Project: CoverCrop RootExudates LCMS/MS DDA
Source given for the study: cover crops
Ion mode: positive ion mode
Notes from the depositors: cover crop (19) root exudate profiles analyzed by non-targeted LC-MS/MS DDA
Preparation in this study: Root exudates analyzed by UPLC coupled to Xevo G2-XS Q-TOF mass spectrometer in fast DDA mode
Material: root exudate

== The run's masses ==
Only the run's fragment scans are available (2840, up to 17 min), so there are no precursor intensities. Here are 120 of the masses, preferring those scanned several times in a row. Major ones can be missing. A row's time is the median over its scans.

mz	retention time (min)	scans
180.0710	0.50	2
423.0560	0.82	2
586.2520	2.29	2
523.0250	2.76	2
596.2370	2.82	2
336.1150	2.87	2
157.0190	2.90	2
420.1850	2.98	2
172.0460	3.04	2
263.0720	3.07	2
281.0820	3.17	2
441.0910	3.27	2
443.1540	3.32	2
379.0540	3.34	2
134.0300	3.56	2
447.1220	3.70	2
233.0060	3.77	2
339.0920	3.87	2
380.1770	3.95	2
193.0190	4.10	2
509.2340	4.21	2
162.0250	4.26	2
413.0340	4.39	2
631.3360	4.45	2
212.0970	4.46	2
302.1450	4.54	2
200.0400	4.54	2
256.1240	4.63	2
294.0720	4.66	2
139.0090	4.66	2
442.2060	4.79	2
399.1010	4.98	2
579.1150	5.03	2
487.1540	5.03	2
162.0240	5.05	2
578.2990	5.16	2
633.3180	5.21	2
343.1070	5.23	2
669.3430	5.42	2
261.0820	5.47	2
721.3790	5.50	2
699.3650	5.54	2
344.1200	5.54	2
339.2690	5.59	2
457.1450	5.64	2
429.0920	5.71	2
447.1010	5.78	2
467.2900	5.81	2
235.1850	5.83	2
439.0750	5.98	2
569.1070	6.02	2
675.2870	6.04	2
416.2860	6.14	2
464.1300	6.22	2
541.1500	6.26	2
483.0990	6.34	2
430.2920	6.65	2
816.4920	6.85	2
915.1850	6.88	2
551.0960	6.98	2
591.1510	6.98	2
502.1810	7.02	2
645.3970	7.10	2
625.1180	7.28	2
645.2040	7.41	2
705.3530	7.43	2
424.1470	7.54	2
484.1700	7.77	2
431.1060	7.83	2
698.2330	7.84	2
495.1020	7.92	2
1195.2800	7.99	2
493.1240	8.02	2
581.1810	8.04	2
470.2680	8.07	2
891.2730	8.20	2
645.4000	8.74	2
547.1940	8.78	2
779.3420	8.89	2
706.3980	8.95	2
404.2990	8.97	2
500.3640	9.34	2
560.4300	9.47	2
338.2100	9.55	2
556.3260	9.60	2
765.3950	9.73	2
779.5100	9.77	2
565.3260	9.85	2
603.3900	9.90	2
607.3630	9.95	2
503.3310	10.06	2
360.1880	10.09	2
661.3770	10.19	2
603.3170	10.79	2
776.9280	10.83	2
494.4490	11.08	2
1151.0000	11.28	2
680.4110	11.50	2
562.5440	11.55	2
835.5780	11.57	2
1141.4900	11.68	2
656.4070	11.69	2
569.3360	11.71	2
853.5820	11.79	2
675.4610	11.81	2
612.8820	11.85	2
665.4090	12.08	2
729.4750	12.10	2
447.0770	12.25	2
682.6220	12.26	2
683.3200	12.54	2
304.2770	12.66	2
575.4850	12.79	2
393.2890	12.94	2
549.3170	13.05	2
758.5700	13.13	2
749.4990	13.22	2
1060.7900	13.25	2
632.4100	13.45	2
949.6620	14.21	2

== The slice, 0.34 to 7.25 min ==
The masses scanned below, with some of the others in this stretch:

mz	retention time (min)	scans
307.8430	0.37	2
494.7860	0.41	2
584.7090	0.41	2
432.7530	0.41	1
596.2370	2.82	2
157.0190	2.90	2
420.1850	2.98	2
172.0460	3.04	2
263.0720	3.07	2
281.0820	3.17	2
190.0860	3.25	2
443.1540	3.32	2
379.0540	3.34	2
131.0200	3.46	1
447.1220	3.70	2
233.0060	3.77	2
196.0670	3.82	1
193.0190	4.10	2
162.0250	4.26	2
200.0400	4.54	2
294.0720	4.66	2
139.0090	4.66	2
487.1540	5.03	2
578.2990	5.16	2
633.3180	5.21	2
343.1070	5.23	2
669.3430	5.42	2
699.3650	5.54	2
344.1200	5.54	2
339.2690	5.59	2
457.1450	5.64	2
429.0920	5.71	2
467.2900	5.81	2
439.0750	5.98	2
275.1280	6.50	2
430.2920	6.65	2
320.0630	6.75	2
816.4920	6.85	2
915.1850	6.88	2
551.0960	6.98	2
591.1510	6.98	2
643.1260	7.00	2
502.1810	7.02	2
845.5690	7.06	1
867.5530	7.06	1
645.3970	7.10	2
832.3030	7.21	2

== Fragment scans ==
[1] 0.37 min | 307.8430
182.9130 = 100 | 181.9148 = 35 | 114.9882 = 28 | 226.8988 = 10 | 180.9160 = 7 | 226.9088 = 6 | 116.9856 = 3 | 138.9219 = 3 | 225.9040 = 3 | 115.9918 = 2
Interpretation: Reads as inorganic or metal-containing ion.

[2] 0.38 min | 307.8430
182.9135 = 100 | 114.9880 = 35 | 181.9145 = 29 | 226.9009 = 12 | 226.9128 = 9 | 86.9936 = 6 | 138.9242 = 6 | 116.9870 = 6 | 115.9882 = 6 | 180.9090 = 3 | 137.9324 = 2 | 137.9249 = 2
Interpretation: Reads as inorganic or metal-containing ion.

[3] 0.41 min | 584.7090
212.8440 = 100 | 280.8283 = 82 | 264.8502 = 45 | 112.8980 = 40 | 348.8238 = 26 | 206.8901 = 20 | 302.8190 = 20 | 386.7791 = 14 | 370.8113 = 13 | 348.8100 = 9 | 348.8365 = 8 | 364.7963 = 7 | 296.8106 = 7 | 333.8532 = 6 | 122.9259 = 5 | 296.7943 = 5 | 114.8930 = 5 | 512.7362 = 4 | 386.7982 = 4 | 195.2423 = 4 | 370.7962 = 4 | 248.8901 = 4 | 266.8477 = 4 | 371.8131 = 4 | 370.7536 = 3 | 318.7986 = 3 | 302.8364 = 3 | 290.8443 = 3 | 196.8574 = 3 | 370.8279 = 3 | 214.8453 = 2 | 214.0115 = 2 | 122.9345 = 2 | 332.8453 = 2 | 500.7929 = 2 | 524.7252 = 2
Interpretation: Reads as inorganic or metal-containing ion.

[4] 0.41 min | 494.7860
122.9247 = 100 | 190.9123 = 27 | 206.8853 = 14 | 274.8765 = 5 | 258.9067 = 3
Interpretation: Reads as inorganic or metal-containing ion.

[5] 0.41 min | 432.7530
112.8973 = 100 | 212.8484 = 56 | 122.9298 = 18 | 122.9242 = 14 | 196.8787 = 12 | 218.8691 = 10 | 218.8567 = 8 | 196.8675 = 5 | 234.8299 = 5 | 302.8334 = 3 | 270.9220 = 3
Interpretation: Reads as inorganic or metal-containing ion.

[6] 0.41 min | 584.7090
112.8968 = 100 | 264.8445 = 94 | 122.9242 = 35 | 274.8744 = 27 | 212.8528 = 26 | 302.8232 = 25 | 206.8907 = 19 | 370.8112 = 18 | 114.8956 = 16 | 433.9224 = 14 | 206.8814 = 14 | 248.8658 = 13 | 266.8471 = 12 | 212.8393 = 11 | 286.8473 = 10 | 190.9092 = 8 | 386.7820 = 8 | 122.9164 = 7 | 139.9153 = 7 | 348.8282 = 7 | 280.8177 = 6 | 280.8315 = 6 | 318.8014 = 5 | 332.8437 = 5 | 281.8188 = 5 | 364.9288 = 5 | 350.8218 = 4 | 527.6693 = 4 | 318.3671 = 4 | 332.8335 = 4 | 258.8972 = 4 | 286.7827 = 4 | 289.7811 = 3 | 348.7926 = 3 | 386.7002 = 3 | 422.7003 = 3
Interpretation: Reads as inorganic or metal-containing ion.

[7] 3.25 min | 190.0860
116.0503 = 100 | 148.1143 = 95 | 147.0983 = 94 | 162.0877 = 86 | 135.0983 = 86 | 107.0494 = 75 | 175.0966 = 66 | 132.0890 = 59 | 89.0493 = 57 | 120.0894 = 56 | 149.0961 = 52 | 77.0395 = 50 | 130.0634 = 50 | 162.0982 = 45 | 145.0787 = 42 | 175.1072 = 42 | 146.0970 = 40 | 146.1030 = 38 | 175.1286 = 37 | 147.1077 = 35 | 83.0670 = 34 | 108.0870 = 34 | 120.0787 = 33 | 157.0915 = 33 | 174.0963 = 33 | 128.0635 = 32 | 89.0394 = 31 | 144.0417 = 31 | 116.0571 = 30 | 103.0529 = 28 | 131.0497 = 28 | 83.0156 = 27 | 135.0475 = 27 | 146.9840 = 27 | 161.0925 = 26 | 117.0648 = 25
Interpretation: Best ion formula, uncertain: C11H12NO2+.

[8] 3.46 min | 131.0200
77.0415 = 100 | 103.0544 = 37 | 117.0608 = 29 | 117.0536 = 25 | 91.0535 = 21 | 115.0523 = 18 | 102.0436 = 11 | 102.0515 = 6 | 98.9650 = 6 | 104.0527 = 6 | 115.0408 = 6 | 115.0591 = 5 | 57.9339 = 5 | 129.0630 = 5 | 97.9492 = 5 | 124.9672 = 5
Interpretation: Best ion formula, uncertain: C2H3N4O3+. Much of the strong signal is not assigned to this ion.

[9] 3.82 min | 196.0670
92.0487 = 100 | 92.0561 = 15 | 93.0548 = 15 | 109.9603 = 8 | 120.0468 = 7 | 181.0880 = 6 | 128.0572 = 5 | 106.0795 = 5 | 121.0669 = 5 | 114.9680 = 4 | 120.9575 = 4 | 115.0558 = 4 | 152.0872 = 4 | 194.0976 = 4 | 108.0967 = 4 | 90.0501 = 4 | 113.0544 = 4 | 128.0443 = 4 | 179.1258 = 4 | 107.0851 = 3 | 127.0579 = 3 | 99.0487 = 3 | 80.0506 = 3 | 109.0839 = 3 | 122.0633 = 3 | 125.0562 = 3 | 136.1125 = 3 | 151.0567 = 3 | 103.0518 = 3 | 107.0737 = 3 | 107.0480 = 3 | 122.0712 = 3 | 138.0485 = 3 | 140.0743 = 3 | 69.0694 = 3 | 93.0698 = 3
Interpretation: [M+H]+ of C7H9N5S; best candidate, uncertain: Triapine, NC(=S)NN=Cc1ncccc1N. This scan alone may not settle the call.
Ranked candidates for C7H9N5S [M+H]+: Triapine, NC(=S)NN=Cc1ncccc1N: 0.56; none of these: 0.44

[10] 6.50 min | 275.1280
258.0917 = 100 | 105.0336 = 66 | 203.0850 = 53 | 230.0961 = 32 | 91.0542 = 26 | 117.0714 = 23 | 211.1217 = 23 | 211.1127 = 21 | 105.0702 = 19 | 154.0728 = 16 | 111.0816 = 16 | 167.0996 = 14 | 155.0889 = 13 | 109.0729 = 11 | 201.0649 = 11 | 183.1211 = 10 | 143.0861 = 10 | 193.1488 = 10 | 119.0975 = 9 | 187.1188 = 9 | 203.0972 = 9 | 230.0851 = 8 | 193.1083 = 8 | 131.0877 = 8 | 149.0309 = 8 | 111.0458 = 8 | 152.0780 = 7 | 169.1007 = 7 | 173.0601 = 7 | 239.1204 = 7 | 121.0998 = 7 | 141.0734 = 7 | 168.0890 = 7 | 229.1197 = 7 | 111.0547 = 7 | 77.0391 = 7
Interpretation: Best ion formula, uncertain: C16H19O4+.
Ranked candidates for C16H18O4 [M+H]+: CC12CCCC3(C)C4=CC(=O)OCC4=CC(OC1=O)C23: 0.18; none of these: 0.82
Peaks: m/z 77.0391 C6H5+; m/z 91.0542 C7H7+; m/z 105.0336 C7H5O+; m/z 105.0702 C8H9+; m/z 111.0816 C7H11O+; m/z 117.0714 C9H9+; m/z 121.0998 C9H13+; m/z 143.0861 C11H11+; m/z 169.1007 C13H13+; m/z 173.0601 C11H9O2+; m/z 203.0850 C16H11+; m/z 211.1127 C15H15O+

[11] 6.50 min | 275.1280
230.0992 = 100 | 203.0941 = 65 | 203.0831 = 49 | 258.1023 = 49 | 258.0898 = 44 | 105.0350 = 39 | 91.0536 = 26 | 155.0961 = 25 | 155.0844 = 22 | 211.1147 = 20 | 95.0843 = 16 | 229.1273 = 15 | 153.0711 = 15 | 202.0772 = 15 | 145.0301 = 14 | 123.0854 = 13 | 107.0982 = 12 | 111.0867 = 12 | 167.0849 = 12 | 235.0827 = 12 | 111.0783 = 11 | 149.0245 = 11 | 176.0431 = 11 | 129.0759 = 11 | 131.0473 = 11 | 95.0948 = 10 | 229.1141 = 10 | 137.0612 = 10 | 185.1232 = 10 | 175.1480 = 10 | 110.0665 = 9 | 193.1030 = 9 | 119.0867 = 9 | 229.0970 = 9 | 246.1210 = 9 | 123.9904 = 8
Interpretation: Best ion formula, uncertain: C16H19O4+. This scan alone may not settle the call. Much of the strong signal is not assigned to this ion.

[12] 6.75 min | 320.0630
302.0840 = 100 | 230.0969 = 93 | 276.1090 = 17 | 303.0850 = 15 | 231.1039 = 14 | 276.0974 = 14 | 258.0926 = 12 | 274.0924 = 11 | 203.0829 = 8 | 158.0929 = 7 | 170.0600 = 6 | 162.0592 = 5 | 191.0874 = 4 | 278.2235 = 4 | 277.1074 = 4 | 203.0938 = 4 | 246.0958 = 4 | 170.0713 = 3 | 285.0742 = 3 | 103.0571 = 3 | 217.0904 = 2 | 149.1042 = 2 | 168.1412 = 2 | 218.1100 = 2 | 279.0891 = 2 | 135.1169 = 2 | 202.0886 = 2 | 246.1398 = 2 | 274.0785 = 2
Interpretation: Reads as metal adduct ion.

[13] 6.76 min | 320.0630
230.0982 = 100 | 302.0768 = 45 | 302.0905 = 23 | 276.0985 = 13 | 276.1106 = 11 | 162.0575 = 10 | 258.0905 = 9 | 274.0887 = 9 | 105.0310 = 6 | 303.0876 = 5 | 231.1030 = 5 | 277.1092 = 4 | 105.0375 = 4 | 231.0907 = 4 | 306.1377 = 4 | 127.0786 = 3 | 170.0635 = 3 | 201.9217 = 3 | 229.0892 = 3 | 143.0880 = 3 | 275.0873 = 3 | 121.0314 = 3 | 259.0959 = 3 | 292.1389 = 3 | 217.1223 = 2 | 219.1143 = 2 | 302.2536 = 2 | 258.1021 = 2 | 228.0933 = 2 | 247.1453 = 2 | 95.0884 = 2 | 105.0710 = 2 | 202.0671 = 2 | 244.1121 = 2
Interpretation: Reads as metal adduct ion.

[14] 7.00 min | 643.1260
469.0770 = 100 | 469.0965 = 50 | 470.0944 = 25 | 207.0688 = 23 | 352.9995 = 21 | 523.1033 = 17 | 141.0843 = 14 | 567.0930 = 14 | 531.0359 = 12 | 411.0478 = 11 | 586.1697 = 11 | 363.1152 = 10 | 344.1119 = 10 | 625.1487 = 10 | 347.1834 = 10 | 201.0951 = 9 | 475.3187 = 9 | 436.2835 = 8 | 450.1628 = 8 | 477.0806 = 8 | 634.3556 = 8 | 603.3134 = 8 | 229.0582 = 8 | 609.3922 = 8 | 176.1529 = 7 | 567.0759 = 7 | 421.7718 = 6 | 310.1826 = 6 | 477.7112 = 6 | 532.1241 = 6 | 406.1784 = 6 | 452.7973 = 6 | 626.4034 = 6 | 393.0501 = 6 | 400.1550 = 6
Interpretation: Best ion formula, uncertain: C28H28NaO16+.

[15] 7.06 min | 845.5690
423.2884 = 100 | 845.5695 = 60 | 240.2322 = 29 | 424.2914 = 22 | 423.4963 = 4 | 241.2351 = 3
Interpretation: Best ion formula, uncertain: C40H85N4O10S2+.
Peaks: m/z 240.2322 C15H30NO+; m/z 423.4963 C30H63+; m/z 845.5695 C40H85N4O10S2+ (precursor)

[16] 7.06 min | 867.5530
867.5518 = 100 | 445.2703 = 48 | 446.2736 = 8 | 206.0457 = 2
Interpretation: Best ion formula, uncertain: C40H84N4NaO10S2+. This ion alone may not settle the call.

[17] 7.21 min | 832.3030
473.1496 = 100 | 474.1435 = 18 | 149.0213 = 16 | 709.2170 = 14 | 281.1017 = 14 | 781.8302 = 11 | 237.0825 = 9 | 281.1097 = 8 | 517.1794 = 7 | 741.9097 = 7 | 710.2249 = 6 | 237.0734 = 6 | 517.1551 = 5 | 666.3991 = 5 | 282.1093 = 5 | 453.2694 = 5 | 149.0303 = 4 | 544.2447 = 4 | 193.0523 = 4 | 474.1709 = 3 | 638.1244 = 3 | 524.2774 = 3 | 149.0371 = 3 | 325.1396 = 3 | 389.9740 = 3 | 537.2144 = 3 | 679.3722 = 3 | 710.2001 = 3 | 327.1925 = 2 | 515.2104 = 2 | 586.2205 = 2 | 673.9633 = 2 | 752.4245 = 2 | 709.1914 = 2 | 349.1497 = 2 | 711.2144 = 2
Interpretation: Likely formula C40H46O18 ([M+NH4]+, ion C40H50NO18+).
Ranked candidates for C40H46O18 [M+NH4]+: O=C(OCCOCCO)c1ccc(C(=O)OCCOCCOC(=O)c2ccc(C(=O)OCCOCCOC(=O)c3ccc(C(=O)OCCOCCO)cc3)cc2)cc1: 0.37; O=C(OCCOCCOCCO)c1ccc(C(=O)OCCOC(=O)c2ccc(C(=O)OCCOC(=O)c3ccc(C(=O)OCCOCCOCCO)cc3)cc2)cc1 (in silico): 0.04; O=C(OCCOCCO)c1ccccc1C(=O)OCCOCCOC(=O)c1ccccc1C(=O)OCCOCCOC(=O)c1ccccc1C(=O)OCCOCCO (in silico): 0.03; none of these: 0.56
Peaks: m/z 237.0734 C12H13O5+; m/z 281.1017 C14H17O6+; m/z 473.1496 C17H29O15+; m/z 517.1551 C22H29O14+; m/z 710.2249 C32H40NO17+

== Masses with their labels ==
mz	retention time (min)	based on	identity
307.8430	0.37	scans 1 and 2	probably an inorganic or metal-containing ion
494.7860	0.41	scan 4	probably an inorganic or metal-containing ion
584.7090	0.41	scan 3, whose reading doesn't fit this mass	unknown
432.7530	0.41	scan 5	probably an inorganic or metal-containing ion
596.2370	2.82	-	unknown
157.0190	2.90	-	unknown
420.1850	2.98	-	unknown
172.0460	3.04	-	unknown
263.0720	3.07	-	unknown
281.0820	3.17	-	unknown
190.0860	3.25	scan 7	tentatively C11H12NO2+
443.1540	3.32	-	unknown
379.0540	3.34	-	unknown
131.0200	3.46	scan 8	tentatively C2H3N4O3+ (the spectrum may be mixed)
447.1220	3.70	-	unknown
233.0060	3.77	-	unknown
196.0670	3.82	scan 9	tentatively Triapine, C7H9N5S [M+H]+
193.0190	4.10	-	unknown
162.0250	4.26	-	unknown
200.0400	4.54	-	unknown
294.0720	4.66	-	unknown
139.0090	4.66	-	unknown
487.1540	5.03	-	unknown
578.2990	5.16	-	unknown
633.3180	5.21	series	likely an ethoxylated polymer, in a series 44.026 Da apart in neutral mass
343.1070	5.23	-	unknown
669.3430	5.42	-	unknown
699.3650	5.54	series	likely an ethoxylated polymer, in a series 44.026 Da apart in neutral mass
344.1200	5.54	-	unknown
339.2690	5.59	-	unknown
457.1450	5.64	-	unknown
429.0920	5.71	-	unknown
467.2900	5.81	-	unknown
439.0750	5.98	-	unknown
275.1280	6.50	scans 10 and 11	tentatively C16H19O4+
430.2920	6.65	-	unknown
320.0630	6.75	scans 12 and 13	probably a metal adduct ion
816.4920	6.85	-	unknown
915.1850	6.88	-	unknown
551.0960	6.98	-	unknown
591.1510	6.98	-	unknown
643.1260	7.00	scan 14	tentatively C28H28NaO16+
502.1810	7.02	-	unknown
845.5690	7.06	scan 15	tentatively C40H85N4O10S2+
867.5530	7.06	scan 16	tentatively C40H84N4NaO10S2+
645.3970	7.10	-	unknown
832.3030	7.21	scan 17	probably C40H46O18 [M+NH4]+